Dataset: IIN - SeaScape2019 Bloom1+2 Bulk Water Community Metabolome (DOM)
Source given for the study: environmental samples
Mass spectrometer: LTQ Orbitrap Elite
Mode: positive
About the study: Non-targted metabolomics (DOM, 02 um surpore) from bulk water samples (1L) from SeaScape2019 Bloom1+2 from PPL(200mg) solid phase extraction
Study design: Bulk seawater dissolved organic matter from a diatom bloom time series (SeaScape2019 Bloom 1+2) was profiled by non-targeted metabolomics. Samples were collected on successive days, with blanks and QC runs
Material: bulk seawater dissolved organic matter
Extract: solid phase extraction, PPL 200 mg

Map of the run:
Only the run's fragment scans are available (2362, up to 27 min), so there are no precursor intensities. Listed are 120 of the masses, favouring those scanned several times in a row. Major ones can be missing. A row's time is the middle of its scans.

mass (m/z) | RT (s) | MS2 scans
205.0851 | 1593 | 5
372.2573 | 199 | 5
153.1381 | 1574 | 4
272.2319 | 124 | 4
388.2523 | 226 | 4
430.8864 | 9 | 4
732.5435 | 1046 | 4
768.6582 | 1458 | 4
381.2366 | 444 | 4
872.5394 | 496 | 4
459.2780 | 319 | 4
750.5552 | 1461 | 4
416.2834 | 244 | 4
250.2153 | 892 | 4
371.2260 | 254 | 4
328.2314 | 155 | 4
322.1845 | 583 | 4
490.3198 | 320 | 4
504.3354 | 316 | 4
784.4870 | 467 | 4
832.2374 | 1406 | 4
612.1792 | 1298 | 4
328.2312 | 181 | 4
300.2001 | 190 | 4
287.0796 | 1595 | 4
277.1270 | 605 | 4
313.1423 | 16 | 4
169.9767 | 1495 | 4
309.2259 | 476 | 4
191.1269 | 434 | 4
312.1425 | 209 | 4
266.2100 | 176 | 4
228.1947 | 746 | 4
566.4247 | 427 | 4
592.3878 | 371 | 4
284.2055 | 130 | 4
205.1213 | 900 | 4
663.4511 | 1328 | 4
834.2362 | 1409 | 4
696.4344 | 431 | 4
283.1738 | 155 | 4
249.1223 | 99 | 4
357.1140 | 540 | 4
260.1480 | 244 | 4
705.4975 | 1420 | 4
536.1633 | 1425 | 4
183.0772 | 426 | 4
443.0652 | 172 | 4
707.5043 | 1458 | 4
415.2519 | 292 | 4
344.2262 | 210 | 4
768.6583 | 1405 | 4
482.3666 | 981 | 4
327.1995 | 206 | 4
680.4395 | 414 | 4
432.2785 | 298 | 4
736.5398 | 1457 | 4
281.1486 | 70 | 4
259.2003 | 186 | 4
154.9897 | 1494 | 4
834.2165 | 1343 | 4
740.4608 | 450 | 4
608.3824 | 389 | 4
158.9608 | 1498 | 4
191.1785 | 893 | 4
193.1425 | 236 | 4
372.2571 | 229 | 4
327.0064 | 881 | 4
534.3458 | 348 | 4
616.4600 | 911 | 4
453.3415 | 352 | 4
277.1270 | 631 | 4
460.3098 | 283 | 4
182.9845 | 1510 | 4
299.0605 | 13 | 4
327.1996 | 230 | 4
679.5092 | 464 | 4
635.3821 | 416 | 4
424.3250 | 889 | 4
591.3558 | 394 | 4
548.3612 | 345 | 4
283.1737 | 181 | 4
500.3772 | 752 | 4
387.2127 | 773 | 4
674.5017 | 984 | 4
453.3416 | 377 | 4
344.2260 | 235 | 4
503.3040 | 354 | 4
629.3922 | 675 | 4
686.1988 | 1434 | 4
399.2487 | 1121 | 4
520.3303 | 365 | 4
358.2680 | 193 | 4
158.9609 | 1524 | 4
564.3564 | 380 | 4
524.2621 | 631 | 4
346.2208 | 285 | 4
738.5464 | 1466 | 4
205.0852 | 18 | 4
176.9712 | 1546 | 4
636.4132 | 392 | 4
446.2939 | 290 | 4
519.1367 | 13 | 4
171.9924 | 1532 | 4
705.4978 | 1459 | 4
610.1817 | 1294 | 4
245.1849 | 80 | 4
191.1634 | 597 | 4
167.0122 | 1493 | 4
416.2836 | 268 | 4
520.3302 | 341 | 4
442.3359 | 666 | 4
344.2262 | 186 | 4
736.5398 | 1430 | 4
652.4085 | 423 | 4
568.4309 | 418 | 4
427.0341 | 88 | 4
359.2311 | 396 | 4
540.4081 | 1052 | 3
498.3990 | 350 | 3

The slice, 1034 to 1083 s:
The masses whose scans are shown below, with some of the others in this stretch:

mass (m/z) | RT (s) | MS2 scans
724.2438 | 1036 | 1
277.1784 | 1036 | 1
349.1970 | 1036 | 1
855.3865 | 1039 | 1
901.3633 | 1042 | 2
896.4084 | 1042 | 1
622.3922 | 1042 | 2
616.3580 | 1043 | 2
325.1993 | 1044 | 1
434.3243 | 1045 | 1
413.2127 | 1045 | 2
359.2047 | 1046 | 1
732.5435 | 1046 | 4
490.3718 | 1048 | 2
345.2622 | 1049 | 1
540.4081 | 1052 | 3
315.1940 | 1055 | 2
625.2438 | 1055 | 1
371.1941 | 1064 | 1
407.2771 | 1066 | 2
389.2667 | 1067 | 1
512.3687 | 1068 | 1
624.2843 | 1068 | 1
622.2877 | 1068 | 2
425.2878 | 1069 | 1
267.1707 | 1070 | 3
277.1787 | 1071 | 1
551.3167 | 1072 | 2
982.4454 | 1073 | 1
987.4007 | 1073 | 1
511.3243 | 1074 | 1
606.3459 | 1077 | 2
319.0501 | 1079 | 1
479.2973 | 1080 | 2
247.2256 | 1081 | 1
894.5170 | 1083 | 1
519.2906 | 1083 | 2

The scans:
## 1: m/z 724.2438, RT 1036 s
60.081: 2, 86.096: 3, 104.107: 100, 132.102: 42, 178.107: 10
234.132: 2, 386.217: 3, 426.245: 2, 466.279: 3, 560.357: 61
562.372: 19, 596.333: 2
By mass alone: 132.102 C6H14NO2+, 104.107 C5H14NO+. Possible markers: 104.107 (choline).

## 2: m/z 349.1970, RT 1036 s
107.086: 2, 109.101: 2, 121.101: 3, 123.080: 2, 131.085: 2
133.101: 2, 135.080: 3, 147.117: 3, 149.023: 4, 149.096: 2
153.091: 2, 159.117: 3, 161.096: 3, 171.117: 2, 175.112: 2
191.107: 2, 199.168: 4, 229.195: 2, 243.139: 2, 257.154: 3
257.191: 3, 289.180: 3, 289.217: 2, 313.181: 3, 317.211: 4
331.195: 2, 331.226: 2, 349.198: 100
Tentative composition C18H30NaO5+. Estimated probability 0.63.
Peaks:
107.086 C8H11+
109.101 C8H13+
121.101 C9H13+
123.080 C8H11O+
131.085 C10H11+
133.101 C10H13+
135.080 C9H11O+
147.117 C11H15+
149.023 C8H5O3+
149.096 C10H13O+
153.091 C9H13O2+
159.117 C12H15+
161.096 C11H13O+
171.117 C13H15+
175.112 C12H15O+
199.168 C12H23O2+
229.195 C17H25+
349.198 C18H30NaO5+ (precursor)

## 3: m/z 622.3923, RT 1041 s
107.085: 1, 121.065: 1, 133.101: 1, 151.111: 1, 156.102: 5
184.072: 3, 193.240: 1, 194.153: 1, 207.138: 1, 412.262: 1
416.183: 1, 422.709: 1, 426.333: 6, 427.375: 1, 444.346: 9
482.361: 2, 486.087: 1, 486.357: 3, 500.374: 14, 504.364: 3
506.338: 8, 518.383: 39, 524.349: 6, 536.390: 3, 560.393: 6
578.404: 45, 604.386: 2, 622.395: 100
Tentative composition C34H56NO9+. Estimated probability 0.53.
Peaks:
156.102 C8H14NO2+
444.346 C28H46NO3+
482.361 C31H48NO3+
486.357 C30H48NO4+
500.374 C31H50NO4+
506.338 C33H46O4+•
518.383 C31H52NO5+
524.349 C33H48O5+•
560.393 C33H54NO6+ loss of CH2O3
578.404 C33H56NO7+ loss of CO2
622.395 C34H56NO9+ (precursor)

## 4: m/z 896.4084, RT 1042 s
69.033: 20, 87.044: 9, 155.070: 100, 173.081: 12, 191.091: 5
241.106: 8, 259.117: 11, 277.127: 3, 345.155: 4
Likely CC(O)CC(=O)OC(C)CC(=O)OC(C)CC(=O)OC(C)CC(=O)OC(C)CC(=O)OC(C)CC(=O)OC(C)CC(=O)OC(C)CC(=O)OC(C)CC(=O)OC(C)CC(=O)O (C40H62O21, [M+NH4]+). Estimated probability 0.74. Likely class: Carboxylic acids and derivatives.
Peaks:
69.033 C4H5O+
87.044 C4H7O2+
155.070 C8H11O3+
173.081 C8H13O4+
191.091 C8H15O5+
241.106 C12H17O5+
259.117 C12H19O6+
Ranked candidates for C40H62O21 [M+NH4]+:
CC(O)CC(=O)OC(C)CC(=O)OC(C)CC(=O)OC(C)CC(=O)OC(C)CC(=O)OC(C)CC(=O)OC(C)CC(=O)OC(C)CC(=O)OC(C)CC(=O)OC(C)CC(=O)O 74%
none of these 26%

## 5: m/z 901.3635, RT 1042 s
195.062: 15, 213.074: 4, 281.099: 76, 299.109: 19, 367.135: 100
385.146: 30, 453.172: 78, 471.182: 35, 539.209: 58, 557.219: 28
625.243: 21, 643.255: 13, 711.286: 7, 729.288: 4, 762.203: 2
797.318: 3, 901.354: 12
Appears at about the same time as scan 4, and the two masses fit one molecule, C40H62O21, as [M+NH4]+ there and [M+Na]+ here. Likely CC(O)CC(=O)OC(C)CC(=O)OC(C)CC(=O)OC(C)CC(=O)OC(C)CC(=O)OC(C)CC(=O)OC(C)CC(=O)OC(C)CC(=O)OC(C)CC(=O)OC(C)CC(=O)O (C40H62O21, [M+Na]+). Estimated probability 0.76. Likely class: Carboxylic acids and derivatives.
Peaks:
195.062 C8H12NaO4+
213.074 C8H14NaO5+
281.099 C12H18NaO6+
299.109 C12H20NaO7+
367.135 C16H24NaO8+
385.146 C16H26NaO9+
453.172 C20H30NaO10+
471.182 C20H32NaO11+
539.209 C24H36NaO12+
557.219 C24H38NaO13+
643.255 C28H44NaO15+
Ranked candidates for C40H62O21 [M+Na]+:
CC(O)CC(=O)OC(C)CC(=O)OC(C)CC(=O)OC(C)CC(=O)OC(C)CC(=O)OC(C)CC(=O)OC(C)CC(=O)OC(C)CC(=O)OC(C)CC(=O)OC(C)CC(=O)O 76%
none of these 24%

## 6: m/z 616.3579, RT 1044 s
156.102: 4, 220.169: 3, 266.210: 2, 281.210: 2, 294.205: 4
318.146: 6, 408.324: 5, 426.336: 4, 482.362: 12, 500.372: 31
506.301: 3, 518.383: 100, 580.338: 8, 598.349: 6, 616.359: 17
Precursor loses H3PO4 to 518.383. Formula candidates: C33H55KNO7+, score 0.33.

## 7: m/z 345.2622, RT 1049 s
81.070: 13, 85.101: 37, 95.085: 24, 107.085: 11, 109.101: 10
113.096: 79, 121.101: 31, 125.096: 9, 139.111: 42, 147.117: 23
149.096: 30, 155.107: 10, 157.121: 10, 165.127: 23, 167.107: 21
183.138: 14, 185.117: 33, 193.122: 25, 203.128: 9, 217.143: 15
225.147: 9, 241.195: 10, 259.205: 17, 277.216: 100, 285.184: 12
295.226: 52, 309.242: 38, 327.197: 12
Tentatively the lipid FA 18:1;O3 methyl ester (C19H36O5, [M+H]+). Estimated probability 0.53.
Peaks:
81.070 C6H9+
85.101 C6H13+
95.085 C7H11+
107.085 C8H11+
109.101 C8H13+
113.096 C7H13O+
121.101 C9H13+
125.096 C8H13O+
139.111 C9H15O+
147.117 C11H15+
149.096 C10H13O+
155.107 C9H15O2+
157.121 C9H17O2+
165.127 C11H17O+
167.107 C10H15O2+
183.138 C11H19O2+
185.117 C10H17O3+
203.128 C10H19O4+
217.143 C11H21O4+
241.195 C18H25+
259.205 C18H27O+
277.216 C18H29O2+
295.226 C18H31O3+
309.242 C19H33O3+ loss of 2 H2O

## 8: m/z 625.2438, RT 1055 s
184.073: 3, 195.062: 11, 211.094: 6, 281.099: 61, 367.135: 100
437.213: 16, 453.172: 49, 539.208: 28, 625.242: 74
[M+Na]+ of C28H42O14; best candidate, uncertain: CC1CC(=O)OC(C)CC(=O)OC(C)CC(=O)OC(C)CC(=O)OC(C)CC(=O)OC(C)CC(=O)OC(C)CC(=O)O1. Estimated probability 0.57. Likely class: Carboxylic acids and derivatives.
Peaks:
195.062 C8H12NaO4+
211.094 C9H16NaO4+
281.099 C12H18NaO6+
367.135 C16H24NaO8+
437.213 C21H34NaO8+
453.172 C20H30NaO10+
539.208 C24H36NaO12+ loss of C4H6O2
625.242 C28H42NaO14+ (precursor)
Ranked candidates for C28H42O14 [M+Na]+:
CC1CC(=O)OC(C)CC(=O)OC(C)CC(=O)OC(C)CC(=O)OC(C)CC(=O)OC(C)CC(=O)OC(C)CC(=O)O1 57%
CCC1OC(=O)C(CC)OC(=O)C(CC)OC(=O)C(CC)OC(=O)C(CC)OC(=O)C(CC)OC(=O)C(CC)OC1=O 6%
none of these 37%

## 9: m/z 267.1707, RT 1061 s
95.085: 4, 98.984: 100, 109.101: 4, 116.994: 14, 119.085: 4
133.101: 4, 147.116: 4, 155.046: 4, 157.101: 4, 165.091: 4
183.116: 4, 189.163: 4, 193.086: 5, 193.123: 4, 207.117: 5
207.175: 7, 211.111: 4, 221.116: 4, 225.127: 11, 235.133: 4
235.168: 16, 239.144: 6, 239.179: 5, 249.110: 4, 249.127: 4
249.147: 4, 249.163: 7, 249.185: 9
Formula candidates: C12H28O4P+, score 0.37. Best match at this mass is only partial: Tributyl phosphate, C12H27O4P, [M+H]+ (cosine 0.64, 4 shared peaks).

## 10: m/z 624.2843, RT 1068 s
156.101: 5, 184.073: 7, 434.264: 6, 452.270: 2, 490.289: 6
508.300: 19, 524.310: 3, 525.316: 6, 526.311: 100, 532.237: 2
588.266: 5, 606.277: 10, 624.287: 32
Precursor loses H3PO4 to 526.311. By mass alone: 156.101 C8H14NO2+.

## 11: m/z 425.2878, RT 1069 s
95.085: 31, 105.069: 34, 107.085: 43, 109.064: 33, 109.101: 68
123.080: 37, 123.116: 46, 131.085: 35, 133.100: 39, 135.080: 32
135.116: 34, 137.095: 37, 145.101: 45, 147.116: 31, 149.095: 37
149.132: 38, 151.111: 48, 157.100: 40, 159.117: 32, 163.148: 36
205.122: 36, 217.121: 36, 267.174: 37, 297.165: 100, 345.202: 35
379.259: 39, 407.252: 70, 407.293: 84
Tentative composition C24H41O6+. Estimated probability 0.81.
Peaks:
95.085 C7H11+
105.069 C8H9+
107.085 C8H11+
109.064 C7H9O+
109.101 C8H13+
123.080 C8H11O+
123.116 C9H15+
131.085 C10H11+
133.100 C10H13+
135.080 C9H11O+
135.116 C10H15+
137.095 C9H13O+
145.101 C11H13+
147.116 C11H15+
149.095 C10H13O+
149.132 C11H17+
151.111 C10H15O+
157.100 C12H13+
159.117 C12H15+
163.148 C12H19+
205.122 C13H17O2+
Ranked candidates for C24H40O6 [M+H]+:
muqubilone, CC(=O)CCCC(C)(C)C(=O)CCC(C)=CCCC1(C)CCC(C(C)C(=O)O)OO1 10%
none of these 90%

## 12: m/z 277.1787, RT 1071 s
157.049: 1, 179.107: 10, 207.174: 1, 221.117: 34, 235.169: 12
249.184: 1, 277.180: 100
Ion formula C17H25O3+; adduct and structure open. Estimated probability 1.00.
Peaks:
179.107 C11H15O2+ loss of C6H10O
221.117 C13H17O3+ loss of C4H8
235.169 C15H23O2+ loss of C2H2O
277.180 C17H25O3+ (precursor)

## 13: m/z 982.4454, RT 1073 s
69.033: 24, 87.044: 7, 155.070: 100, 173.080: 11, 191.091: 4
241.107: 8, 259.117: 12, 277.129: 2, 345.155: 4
C44H72NO23+; most likely C44H68O23 as [M+NH4]+. No structure assigned. Estimated probability 0.90.
Peaks:
69.033 C4H5O+
87.044 C4H7O2+
155.070 C8H11O3+
173.080 C8H13O4+
241.107 C12H17O5+
259.117 C12H19O6+
Ranked candidates for C44H68O23 [M+NH4]+:
CC(O)CC(=O)OC(C)CC(=O)OC(C)CC(=O)OC(C)CC(=O)OC(C)CC(=O)OC(C)CC(=O)OC(C)CC(=O)OC(C)CC(=O)OC(C)CC(=O)OC(C)CC(=O)OC(C)CC(=O)O (in silico) 19%
none of these 81%

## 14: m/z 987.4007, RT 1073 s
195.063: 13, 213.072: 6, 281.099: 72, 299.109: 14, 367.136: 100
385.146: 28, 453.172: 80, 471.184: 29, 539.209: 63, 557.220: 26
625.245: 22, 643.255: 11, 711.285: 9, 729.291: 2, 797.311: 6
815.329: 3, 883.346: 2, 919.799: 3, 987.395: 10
Comes out with scan 13, and together they fit one molecule, C44H68O23, as [M+NH4]+ there and [M+Na]+ here. So this ion is probably C44H68NaO23+.
Peaks:
195.063 C8H12NaO4+
213.072 C8H14NaO5+
281.099 C12H18NaO6+
299.109 C12H20NaO7+
367.136 C16H24NaO8+
385.146 C16H26NaO9+
453.172 C20H30NaO10+
471.184 C20H32NaO11+
557.220 C24H38NaO13+
625.245 C28H42NaO14+
643.255 C28H44NaO15+
711.285 C34H47O16+
987.395 C44H68NaO23+ (precursor)
Ranked candidates for C44H68O23 [M+Na]+:
CC(O)CC(=O)OC(C)CC(=O)OC(C)CC(=O)OC(C)CC(=O)OC(C)CC(=O)OC(C)CC(=O)OC(C)CC(=O)OC(C)CC(=O)OC(C)CC(=O)OC(C)CC(=O)OC(C)CC(=O)O (in silico) 22%
none of these 78%

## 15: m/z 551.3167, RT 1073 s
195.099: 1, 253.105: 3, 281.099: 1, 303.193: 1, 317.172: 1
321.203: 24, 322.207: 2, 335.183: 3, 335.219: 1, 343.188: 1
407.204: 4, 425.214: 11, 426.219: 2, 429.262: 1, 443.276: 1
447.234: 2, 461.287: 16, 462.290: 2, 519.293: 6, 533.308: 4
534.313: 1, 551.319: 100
C28H48NaO9+; most likely C28H48O9 as [M+Na]+. No structure assigned. Estimated probability 0.99.
Peaks:
195.099 C9H16NaO3+
253.105 C11H18NaO5+
303.193 C17H28NaO3+
321.203 C17H30NaO4+
335.183 C17H28NaO5+
407.204 C20H32NaO7+
425.214 C20H34NaO8+
443.276 C25H40NaO5+
447.234 C23H36NaO7+
461.287 C25H42NaO6+ loss of C3H6O3
519.293 C27H44NaO8+ loss of CH4O
533.308 C28H46NaO8+ loss of H2O
551.319 C28H48NaO9+ (precursor)

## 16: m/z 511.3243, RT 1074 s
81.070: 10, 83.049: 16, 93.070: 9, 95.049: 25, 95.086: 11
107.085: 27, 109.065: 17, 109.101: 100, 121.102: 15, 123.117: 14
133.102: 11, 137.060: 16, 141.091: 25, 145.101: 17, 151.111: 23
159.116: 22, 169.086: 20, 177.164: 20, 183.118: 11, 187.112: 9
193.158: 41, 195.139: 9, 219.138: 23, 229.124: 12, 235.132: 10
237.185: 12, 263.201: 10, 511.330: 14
C28H47O8+; most likely C28H46O8 as [M+H]+. No structure assigned. Estimated probability 0.91.
Peaks:
81.070 C6H9+
83.049 C5H7O+
93.070 C7H9+
95.049 C6H7O+
95.086 C7H11+
107.085 C8H11+
109.065 C7H9O+
109.101 C8H13+
121.102 C9H13+
123.117 C9H15+
133.102 C10H13+
137.060 C8H9O2+
141.091 C8H13O2+
145.101 C11H13+
151.111 C10H15O+
159.116 C12H15+
169.086 C9H13O3+
177.164 C13H21+
187.112 C13H15O+
193.158 C13H21O+
219.138 C14H19O2+
235.132 C14H19O3+
237.185 C15H25O2+
511.330 C28H47O8+ (precursor)

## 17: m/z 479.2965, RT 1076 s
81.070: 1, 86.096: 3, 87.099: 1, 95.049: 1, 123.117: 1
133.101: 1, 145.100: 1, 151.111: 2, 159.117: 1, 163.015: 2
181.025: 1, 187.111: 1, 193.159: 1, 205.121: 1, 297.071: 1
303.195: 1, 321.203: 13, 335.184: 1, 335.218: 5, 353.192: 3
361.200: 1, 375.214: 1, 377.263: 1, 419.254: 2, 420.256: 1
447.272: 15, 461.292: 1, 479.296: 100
Precursor loses CH4O to 447.272. By mass alone: 151.111 C10H15O+, 145.100 C11H13+, 86.096 C5H12N+.

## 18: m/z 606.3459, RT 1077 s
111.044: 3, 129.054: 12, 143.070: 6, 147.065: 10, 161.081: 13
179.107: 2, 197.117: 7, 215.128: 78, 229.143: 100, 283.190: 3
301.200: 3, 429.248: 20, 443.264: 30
C29H52NO12+; most likely C29H48O12 as [M+NH4]+. No structure assigned. Estimated probability 0.98.
Peaks:
129.054 C6H9O3+
143.070 C7H11O3+
147.065 C6H11O4+
161.081 C7H13O4+
197.117 C11H17O3+
215.128 C11H19O4+
229.143 C12H21O4+
429.248 C22H37O8+
443.264 C23H39O8+

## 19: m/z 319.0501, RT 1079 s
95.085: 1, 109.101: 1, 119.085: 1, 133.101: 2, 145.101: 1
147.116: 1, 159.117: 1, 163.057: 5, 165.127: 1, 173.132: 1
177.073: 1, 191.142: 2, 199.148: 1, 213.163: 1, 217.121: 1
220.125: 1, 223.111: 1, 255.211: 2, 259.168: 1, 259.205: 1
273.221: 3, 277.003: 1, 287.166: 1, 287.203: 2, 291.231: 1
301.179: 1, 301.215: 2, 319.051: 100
Precursor loses C3H6 to 277.003. By mass alone: 109.101 C8H13+, 95.085 C7H11+.

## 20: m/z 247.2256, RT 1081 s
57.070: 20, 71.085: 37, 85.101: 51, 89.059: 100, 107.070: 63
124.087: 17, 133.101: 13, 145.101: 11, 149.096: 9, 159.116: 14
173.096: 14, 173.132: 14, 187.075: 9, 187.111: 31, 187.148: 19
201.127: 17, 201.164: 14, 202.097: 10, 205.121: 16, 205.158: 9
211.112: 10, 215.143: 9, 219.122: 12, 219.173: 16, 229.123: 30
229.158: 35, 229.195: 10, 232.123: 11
C14H31O3+; most likely C14H30O3 as [M+H]+. No structure assigned.

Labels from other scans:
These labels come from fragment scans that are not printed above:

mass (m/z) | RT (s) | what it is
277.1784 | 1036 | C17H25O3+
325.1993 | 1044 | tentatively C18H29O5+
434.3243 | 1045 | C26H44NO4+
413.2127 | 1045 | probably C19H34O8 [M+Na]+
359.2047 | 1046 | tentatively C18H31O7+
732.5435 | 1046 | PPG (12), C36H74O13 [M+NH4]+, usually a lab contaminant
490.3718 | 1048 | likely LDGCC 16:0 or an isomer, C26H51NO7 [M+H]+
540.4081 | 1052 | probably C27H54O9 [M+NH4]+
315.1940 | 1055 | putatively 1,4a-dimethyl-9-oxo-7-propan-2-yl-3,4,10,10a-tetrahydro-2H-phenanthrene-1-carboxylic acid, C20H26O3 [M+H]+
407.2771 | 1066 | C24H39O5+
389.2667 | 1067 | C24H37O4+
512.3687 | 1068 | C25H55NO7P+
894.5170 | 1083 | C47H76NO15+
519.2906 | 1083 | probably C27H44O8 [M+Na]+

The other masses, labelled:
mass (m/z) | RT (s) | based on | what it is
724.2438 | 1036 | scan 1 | unlabelled
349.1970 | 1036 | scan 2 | tentatively C18H30NaO5+
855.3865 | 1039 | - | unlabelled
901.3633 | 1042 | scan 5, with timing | probably [M+Na]+ of the molecule that gives 896.4084 (C40H62O21)
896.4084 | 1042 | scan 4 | likely CC(O)CC(=O)OC(C)CC(=O)OC(C)CC(=O)OC(C)CC(=O)OC(C)CC(=O)OC(C)CC(=O)OC(C)CC(=O)OC(C)CC(=O)OC(C)CC(=O)OC(C)CC(=O)O, C40H62O21 [M+NH4]+
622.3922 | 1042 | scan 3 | tentatively C34H56NO9+
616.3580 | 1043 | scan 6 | unlabelled
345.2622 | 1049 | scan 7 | tentatively FA 18:1;O3 methyl ester, C19H36O5 [M+H]+
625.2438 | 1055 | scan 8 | tentatively CC1CC(=O)OC(C)CC(=O)OC(C)CC(=O)OC(C)CC(=O)OC(C)CC(=O)OC(C)CC(=O)OC(C)CC(=O)O1, C28H42O14 [M+Na]+, usually a lab contaminant
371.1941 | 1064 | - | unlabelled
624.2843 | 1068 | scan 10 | unlabelled
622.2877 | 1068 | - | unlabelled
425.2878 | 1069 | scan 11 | tentatively C24H41O6+
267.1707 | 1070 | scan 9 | unlabelled
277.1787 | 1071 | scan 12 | C17H25O3+
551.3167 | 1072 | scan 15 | probably C28H48O9 [M+Na]+
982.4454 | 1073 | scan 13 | probably C44H68O23 [M+NH4]+
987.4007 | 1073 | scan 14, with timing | probably [M+Na]+ of the molecule that gives 982.4454 (C44H68O23)
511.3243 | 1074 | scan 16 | probably C28H46O8 [M+H]+
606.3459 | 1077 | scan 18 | probably C29H48O12 [M+NH4]+
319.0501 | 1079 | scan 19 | unlabelled
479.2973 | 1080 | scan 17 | unlabelled
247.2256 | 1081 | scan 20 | probably C14H30O3 [M+H]+

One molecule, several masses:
- At 1042 s, 2 masses probably come from one molecule, likely CC(O)CC(=O)OC(C)CC(=O)OC(C)CC(=O)OC(C)CC(=O)OC(C)CC(=O)OC(C)CC(=O)OC(C)CC(=O)OC(C)CC(=O)OC(C)CC(=O)OC(C)CC(=O)O (C40H62O21): 896.4084 [M+NH4]+ and 901.3633 [M+Na]+.
- At 1073 s, 2 masses probably come from one molecule, C44H68O23: 982.4454 [M+NH4]+ and 987.4007 [M+Na]+.